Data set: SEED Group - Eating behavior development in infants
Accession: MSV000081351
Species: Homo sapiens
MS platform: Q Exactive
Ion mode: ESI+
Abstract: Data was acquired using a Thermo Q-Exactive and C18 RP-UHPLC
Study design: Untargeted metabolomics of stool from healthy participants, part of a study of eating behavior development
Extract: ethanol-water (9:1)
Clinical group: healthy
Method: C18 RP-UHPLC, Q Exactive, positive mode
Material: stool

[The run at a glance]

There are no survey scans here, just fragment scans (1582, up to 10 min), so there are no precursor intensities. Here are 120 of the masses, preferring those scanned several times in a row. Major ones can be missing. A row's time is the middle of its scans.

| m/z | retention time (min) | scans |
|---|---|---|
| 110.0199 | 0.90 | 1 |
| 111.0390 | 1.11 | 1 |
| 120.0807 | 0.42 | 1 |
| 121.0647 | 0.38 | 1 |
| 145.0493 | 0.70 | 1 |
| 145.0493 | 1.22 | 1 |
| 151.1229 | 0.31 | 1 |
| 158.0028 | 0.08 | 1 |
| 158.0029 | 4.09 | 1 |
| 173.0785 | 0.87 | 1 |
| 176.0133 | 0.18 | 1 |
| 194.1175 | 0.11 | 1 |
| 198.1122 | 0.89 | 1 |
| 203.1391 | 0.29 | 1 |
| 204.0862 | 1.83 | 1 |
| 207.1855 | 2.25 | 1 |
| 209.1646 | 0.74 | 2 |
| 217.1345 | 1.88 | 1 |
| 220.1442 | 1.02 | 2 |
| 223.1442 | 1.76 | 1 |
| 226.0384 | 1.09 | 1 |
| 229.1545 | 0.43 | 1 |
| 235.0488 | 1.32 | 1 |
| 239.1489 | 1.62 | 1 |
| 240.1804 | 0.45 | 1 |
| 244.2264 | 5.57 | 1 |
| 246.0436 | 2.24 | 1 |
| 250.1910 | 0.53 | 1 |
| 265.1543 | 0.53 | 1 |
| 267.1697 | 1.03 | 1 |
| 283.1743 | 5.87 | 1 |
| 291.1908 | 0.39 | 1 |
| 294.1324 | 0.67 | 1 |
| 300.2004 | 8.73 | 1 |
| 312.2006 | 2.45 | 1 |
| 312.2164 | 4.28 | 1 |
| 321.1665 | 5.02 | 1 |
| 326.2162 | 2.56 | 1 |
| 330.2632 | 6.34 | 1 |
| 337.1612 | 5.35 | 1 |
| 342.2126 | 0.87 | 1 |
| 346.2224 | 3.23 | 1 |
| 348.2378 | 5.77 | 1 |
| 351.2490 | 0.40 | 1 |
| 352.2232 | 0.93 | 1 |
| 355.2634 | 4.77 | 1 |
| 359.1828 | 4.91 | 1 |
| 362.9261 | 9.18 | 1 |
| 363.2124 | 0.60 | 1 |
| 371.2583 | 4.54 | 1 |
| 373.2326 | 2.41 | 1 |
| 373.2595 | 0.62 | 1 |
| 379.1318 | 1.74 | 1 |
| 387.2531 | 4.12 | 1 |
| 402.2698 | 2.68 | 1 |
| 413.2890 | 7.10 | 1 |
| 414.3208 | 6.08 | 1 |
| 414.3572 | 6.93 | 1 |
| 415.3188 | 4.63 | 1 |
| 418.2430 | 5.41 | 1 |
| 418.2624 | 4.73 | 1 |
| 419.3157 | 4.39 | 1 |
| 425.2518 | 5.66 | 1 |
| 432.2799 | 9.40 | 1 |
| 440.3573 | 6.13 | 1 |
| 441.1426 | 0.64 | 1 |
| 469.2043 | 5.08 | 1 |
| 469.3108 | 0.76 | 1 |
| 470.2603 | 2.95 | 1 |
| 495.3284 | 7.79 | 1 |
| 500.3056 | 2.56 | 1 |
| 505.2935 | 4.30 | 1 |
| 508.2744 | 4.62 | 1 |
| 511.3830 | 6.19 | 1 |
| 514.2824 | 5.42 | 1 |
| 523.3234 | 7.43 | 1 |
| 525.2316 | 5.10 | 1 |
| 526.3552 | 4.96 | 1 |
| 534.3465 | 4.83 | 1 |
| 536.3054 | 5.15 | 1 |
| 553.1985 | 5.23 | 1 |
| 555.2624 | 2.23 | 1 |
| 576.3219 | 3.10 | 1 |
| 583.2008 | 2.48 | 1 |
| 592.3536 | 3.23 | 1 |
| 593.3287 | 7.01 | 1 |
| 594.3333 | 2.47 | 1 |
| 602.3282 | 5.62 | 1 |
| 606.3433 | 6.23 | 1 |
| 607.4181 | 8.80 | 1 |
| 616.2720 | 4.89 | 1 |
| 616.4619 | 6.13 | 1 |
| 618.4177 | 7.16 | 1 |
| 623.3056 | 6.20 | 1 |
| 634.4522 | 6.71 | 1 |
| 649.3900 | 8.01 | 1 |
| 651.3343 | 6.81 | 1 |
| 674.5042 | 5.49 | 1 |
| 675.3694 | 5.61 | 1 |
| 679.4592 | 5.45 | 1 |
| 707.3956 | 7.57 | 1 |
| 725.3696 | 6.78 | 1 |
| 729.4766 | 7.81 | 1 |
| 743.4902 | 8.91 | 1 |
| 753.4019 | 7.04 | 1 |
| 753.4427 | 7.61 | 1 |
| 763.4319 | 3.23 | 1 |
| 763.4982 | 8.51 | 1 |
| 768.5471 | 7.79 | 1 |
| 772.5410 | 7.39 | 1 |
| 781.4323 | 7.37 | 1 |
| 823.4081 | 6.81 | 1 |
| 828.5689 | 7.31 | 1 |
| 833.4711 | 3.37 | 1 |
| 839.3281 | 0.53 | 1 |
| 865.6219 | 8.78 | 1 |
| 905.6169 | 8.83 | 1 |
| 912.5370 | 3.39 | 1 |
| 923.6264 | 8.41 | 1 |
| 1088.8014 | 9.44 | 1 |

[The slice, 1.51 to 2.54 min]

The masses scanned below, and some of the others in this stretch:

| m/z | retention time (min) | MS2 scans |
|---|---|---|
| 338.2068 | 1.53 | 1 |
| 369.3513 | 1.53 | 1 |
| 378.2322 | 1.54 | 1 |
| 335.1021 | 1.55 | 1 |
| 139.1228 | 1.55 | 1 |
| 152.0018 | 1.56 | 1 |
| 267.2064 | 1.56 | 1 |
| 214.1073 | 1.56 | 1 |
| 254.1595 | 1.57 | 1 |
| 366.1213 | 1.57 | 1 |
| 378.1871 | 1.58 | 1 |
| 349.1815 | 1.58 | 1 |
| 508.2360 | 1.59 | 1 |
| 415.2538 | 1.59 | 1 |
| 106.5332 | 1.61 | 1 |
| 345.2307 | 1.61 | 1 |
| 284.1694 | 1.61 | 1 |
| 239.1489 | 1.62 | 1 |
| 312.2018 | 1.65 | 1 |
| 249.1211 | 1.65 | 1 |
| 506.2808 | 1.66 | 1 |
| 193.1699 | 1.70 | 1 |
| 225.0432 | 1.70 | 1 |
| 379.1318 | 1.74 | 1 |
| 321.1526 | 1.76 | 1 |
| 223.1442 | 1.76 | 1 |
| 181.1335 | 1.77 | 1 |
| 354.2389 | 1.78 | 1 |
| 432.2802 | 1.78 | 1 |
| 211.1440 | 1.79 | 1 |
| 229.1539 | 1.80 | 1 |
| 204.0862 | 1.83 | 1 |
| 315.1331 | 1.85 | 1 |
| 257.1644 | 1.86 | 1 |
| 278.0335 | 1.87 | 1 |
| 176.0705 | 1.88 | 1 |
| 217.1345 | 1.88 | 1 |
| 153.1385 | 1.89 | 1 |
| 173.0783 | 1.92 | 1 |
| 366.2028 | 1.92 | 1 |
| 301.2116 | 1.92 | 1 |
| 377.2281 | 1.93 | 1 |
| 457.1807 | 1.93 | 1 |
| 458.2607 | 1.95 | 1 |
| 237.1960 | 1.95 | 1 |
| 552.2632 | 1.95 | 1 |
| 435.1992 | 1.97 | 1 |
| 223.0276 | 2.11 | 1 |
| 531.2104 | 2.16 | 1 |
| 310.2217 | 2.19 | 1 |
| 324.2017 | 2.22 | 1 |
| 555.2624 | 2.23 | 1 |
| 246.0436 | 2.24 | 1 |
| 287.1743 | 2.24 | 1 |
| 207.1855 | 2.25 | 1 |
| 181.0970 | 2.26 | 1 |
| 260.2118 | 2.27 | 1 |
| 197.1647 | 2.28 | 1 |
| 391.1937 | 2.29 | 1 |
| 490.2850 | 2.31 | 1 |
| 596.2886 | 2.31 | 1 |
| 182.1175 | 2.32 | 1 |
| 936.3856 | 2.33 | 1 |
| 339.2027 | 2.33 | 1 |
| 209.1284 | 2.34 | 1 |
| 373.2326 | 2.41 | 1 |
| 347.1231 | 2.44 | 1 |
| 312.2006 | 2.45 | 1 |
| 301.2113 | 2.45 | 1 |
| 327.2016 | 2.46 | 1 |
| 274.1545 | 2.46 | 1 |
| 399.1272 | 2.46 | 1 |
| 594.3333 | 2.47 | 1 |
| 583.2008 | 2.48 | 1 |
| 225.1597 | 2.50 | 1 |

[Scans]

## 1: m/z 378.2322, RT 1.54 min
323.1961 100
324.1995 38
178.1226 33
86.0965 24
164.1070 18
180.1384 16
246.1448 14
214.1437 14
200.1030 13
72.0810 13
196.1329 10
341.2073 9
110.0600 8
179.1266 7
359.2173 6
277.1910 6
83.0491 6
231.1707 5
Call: By mass alone: 164.1070 C10H14NO+, 110.0600 C6H8NO+, 86.0965 C5H12N+, 83.0491 C5H7O+, 72.0810 C4H10N+. Commonly read as 86.0965 (leucine or isoleucine immonium), though other structures fit.

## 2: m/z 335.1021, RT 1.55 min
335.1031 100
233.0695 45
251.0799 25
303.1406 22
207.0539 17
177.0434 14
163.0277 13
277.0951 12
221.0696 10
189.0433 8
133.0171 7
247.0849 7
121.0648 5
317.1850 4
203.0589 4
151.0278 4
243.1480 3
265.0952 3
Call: Reads as metal adduct ion. Estimated probability 0.61.

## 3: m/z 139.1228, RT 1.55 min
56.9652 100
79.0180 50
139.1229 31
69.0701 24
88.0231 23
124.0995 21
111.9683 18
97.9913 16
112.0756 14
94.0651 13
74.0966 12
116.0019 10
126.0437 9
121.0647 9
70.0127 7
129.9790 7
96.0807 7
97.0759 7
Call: Losses from the precursor: C2H7N to 94.0651. Likely formula C8H14N2 ([M+H]+, ion C8H15N2+). Much of the strong signal is not assigned to this ion.

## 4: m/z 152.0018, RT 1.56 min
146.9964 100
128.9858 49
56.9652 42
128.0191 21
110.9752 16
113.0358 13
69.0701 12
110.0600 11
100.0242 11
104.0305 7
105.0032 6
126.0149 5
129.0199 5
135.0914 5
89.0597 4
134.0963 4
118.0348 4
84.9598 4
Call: Reads as metal adduct ion. Estimated probability 0.70.

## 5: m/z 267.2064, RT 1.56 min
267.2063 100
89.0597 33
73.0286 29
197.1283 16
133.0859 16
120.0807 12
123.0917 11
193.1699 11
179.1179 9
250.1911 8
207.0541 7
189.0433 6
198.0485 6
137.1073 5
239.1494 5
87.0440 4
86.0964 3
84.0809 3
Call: Best ion formula, uncertain: C15H27N2O2+. Estimated probability 0.59.

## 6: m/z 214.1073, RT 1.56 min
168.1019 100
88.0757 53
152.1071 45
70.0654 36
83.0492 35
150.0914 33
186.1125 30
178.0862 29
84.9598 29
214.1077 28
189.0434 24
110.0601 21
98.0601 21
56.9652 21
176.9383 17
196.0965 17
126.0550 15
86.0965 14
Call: Likely formula C10H15NO4 ([M+H]+, ion C10H16NO4+). Estimated probability 0.80.

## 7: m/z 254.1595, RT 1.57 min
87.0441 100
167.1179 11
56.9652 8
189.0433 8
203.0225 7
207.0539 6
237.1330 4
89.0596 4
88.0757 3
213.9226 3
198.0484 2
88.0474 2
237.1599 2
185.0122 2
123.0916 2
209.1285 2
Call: Likely formula C10H20O6 ([M+NH4]+, ion C10H24NO6+). Estimated probability 0.97.
Structure candidates for C10H20O6 [M+NH4]+, most likely first: 2-[2-[2-(2-hydroxyethoxy)ethoxy]ethoxy]ethyl acetate, CC(=O)OCCOCCOCCOCCO (in silico): 16% | 1,4,7,10,13-pentaoxacyclopentadecan-2-ol, OC1COCCOCCOCCOCCO1: 4% | something else: 80%

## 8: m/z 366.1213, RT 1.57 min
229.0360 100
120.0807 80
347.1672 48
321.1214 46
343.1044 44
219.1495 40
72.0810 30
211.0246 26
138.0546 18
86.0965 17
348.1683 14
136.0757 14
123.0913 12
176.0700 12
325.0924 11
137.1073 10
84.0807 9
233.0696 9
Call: By mass alone: 136.0757 C8H10NO+, 123.0913 C7H11N2+, 120.0807 C8H10N+, 86.0965 C5H12N+, 72.0810 C4H10N+. Commonly read as 120.0807 (phenylalanine immonium), 86.0965 (leucine or isoleucine immonium), though other structures fit.

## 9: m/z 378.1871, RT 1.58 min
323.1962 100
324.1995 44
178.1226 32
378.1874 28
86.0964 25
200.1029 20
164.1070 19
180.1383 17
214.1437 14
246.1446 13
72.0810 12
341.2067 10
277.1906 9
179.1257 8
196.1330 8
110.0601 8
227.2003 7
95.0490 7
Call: Losses from the precursor: C5H8O4 to 246.1446. By mass alone: 164.1070 C10H14NO+, 110.0601 C6H8NO+, 86.0964 C5H12N+, 72.0810 C4H10N+. Commonly read as 86.0964 (leucine or isoleucine immonium), though other structures fit.

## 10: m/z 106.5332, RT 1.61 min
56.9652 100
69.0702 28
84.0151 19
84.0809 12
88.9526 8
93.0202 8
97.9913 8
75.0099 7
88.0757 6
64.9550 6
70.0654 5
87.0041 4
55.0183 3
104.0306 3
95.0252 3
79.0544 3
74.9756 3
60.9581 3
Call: Unknown.

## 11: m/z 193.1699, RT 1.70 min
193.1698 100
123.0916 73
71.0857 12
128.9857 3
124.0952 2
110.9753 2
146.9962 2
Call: Ion formula C12H21N2+; adduct and structure open. Estimated probability 0.99.

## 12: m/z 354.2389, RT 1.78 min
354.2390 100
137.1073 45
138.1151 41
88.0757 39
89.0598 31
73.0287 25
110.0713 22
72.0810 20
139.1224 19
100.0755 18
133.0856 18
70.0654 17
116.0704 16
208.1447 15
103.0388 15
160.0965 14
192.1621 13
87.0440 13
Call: Best ion formula, uncertain: C18H32N3O4+. Another ion of the same compound would help confirm this. Estimated probability 0.56.

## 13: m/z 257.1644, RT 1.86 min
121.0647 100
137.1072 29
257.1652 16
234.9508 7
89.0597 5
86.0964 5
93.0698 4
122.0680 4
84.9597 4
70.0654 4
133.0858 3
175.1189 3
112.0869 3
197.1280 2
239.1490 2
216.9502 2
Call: Ion formula C16H21N2O+; adduct and structure open. Estimated probability 1.00.

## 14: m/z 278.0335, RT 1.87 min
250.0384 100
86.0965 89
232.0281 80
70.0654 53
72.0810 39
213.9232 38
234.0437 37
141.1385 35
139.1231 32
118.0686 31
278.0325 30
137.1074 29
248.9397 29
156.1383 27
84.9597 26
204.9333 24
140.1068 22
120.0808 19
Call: Losses from the precursor: CO to 250.0384, CO2 to 234.0437, CH2O2 to 232.0281. By mass alone: 120.0808 C8H10N+, 72.0810 C4H10N+, 70.0654 C4H8N+. Commonly read as 120.0808 (phenylalanine immonium), 70.0654 (proline immonium), though other structures fit. Formula candidates: C10H14ClNO4P+ 0.13.

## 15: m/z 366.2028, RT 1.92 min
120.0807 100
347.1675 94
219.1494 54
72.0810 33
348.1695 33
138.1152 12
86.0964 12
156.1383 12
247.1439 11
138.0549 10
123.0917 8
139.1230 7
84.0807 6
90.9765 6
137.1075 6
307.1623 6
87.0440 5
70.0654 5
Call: Likely formula C18H27N3O5 ([M+H]+, ion C18H28N3O5+). Estimated probability 0.91.

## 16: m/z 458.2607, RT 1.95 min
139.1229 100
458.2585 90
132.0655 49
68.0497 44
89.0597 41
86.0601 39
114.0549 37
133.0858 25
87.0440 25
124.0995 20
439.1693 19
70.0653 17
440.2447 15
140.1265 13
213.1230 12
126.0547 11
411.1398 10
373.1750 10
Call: Likely formula C19H39NO11 ([M+H]+, ion C19H40NO11+). Estimated probability 0.71. Class: Carboxylic acids and derivatives. A better scan would help confirm this.

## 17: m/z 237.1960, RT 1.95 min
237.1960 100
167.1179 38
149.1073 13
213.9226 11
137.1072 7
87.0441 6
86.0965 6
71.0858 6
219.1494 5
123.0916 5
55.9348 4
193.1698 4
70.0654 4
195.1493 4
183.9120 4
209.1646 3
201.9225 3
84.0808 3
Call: Losses from the precursor: C3H6 to 195.1493. By mass alone: 167.1179 C9H15N2O+, 149.1073 C9H13N2+, 137.1072 C8H13N2+, 86.0965 C5H12N+, 71.0858 C5H11+. Commonly read as 86.0965 (leucine or isoleucine immonium), though other structures fit. Formula candidates: C14H25N2O+ 0.23.

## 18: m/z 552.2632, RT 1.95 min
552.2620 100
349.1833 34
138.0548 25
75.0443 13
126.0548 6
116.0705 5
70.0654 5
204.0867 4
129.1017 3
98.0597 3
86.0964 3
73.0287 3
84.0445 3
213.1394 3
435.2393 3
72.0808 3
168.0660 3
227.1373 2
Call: Losses from the precursor: C8H13NO5 to 349.1833. Best ion formula, uncertain: C23H39N5NaO9+. Another ion of the same compound would help confirm this. Estimated probability 0.51.

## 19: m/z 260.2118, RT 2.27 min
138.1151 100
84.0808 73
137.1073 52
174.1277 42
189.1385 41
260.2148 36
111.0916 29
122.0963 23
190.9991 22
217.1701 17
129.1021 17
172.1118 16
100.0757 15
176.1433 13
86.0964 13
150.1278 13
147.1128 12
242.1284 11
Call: By mass alone: 174.1277 C12H16N+, 137.1073 C8H13N2+, 122.0963 C8H12N+, 111.0916 C6H11N2+, 84.0808 C5H10N+. Commonly read as 84.0808 (lysine or pipecolate immonium), though other structures fit. Formula candidates: C16H26N3+ 0.25.

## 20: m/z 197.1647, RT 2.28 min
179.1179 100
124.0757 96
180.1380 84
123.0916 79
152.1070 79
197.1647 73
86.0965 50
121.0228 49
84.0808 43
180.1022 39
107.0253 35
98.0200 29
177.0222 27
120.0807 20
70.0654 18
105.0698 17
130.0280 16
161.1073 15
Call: Losses from the precursor: NH3 to 180.1380, C2H7N to 152.1070. Ion formula C11H21N2O+; adduct and structure open. A better scan would help confirm this. Estimated probability 0.92.

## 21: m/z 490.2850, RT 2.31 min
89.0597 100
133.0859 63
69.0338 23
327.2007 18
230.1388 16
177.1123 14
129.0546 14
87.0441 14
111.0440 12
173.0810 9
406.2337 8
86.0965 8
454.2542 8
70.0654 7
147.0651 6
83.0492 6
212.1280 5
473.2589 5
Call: Likely formula C20H40O12 ([M+NH4]+, ion C20H44NO12+). Estimated probability 0.95.

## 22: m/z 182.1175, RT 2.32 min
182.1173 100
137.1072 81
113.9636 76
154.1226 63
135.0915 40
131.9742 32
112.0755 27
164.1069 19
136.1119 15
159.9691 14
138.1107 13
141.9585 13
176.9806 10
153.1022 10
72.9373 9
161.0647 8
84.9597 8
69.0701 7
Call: Losses from the precursor: H2O to 164.1069, CO to 154.1226, CH2O2 to 136.1119. Ion formula C10H16NO2+; adduct and structure open. Much of the strong signal is not assigned to this ion.

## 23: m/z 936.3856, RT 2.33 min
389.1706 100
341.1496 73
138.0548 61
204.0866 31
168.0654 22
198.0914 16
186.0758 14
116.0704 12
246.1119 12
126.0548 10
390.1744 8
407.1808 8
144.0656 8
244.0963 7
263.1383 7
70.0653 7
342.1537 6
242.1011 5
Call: Best ion formula, uncertain: C45H62NO20+.

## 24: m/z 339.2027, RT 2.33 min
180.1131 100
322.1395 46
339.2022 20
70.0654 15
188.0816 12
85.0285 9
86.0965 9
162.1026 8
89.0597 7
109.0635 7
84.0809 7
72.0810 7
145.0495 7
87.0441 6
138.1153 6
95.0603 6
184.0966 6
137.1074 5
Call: Likely formula C16H26N4O4 ([M+H]+, ion C16H27N4O4+). Estimated probability 0.81.

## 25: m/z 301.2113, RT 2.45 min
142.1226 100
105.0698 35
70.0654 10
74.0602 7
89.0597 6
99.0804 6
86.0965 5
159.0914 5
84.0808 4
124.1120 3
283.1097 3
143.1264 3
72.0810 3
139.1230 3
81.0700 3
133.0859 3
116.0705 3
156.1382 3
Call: Likely formula C15H28N2O4 ([M+H]+, ion C15H29N2O4+). Estimated probability 0.94.

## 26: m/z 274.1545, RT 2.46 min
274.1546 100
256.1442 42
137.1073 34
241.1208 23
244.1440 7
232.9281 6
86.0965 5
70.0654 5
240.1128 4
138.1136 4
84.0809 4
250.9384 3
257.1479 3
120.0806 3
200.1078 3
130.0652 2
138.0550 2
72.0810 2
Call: Likely formula C15H19N3O2 ([M+H]+, ion C15H20N3O2+). Estimated probability 0.80.

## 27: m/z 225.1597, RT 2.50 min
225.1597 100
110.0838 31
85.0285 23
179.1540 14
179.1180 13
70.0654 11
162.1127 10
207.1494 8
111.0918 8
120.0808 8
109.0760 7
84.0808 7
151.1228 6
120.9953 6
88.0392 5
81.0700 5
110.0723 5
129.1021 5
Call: Best ion formula, uncertain: C12H21N2O2+. Estimated probability 0.90.

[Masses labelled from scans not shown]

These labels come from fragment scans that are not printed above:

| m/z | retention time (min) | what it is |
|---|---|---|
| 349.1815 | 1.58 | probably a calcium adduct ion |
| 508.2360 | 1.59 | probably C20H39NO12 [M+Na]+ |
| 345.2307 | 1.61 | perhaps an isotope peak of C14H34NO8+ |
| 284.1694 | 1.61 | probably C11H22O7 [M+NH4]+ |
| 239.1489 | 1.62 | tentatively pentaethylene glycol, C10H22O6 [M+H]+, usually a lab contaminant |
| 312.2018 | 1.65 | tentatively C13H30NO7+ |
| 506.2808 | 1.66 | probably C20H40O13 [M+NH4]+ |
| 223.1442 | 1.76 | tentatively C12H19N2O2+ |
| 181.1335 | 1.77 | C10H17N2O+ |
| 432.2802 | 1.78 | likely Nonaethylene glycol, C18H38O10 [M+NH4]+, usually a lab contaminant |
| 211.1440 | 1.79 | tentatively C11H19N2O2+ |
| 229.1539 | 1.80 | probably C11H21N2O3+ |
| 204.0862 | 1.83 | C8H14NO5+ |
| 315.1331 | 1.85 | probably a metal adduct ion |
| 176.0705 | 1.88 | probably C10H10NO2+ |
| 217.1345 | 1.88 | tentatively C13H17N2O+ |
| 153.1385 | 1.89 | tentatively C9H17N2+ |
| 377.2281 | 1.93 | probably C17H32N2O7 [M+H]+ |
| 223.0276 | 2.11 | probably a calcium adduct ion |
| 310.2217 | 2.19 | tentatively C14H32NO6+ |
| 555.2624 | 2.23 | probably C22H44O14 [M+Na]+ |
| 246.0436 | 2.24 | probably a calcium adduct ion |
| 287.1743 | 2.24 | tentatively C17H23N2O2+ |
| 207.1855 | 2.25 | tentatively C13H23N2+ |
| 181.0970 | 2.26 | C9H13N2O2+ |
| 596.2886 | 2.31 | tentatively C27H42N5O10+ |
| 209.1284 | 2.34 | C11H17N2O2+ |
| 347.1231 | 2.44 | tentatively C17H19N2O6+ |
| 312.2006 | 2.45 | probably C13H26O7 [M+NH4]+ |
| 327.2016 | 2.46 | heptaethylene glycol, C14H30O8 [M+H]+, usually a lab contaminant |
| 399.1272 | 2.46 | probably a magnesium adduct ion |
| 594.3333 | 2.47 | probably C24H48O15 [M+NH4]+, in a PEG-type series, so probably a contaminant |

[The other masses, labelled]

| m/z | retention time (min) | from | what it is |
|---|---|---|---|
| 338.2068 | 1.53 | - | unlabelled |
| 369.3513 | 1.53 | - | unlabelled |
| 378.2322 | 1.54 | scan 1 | unlabelled |
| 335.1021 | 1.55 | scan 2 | probably a metal adduct ion |
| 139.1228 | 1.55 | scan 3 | probably C8H14N2 [M+H]+ (the spectrum may be mixed) |
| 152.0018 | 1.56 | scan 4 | probably a metal adduct ion |
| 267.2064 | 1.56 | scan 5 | tentatively C15H27N2O2+ |
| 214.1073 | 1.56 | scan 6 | probably C10H15NO4 [M+H]+ |
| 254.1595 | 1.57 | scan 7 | probably C10H20O6 [M+NH4]+ |
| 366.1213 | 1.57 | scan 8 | unlabelled |
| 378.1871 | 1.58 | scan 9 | unlabelled |
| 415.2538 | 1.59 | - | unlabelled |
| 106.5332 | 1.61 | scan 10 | unlabelled |
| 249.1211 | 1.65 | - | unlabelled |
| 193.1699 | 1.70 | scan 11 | C12H21N2+ |
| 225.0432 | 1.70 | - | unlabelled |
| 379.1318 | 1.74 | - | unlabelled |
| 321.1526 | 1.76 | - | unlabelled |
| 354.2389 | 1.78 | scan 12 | tentatively C18H32N3O4+ |
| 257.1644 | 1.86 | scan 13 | C16H21N2O+ |
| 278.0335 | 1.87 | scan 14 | unlabelled |
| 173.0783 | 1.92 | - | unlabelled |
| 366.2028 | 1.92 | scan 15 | probably C18H27N3O5 [M+H]+ |
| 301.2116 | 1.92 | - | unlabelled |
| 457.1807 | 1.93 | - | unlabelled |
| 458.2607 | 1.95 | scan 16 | probably C19H39NO11 [M+H]+ |
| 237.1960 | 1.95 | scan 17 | unlabelled |
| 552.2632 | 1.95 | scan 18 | tentatively C23H39N5NaO9+ |
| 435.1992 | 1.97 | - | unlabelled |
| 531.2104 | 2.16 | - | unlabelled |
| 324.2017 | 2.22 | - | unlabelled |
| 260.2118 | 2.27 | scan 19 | unlabelled |
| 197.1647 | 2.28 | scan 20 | probably C11H21N2O+ |
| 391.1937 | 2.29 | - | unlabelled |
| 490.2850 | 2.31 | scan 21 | probably C20H40O12 [M+NH4]+ |
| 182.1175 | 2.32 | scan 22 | probably C10H16NO2+ (the spectrum may be mixed) |
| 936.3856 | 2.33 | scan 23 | tentatively C45H62NO20+ |
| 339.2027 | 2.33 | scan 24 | probably C16H26N4O4 [M+H]+ |
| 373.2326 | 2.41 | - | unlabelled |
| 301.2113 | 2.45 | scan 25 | probably C15H28N2O4 [M+H]+ |
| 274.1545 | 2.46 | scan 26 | probably C15H19N3O2 [M+H]+ |
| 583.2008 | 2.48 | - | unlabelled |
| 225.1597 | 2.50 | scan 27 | tentatively C12H21N2O2+ |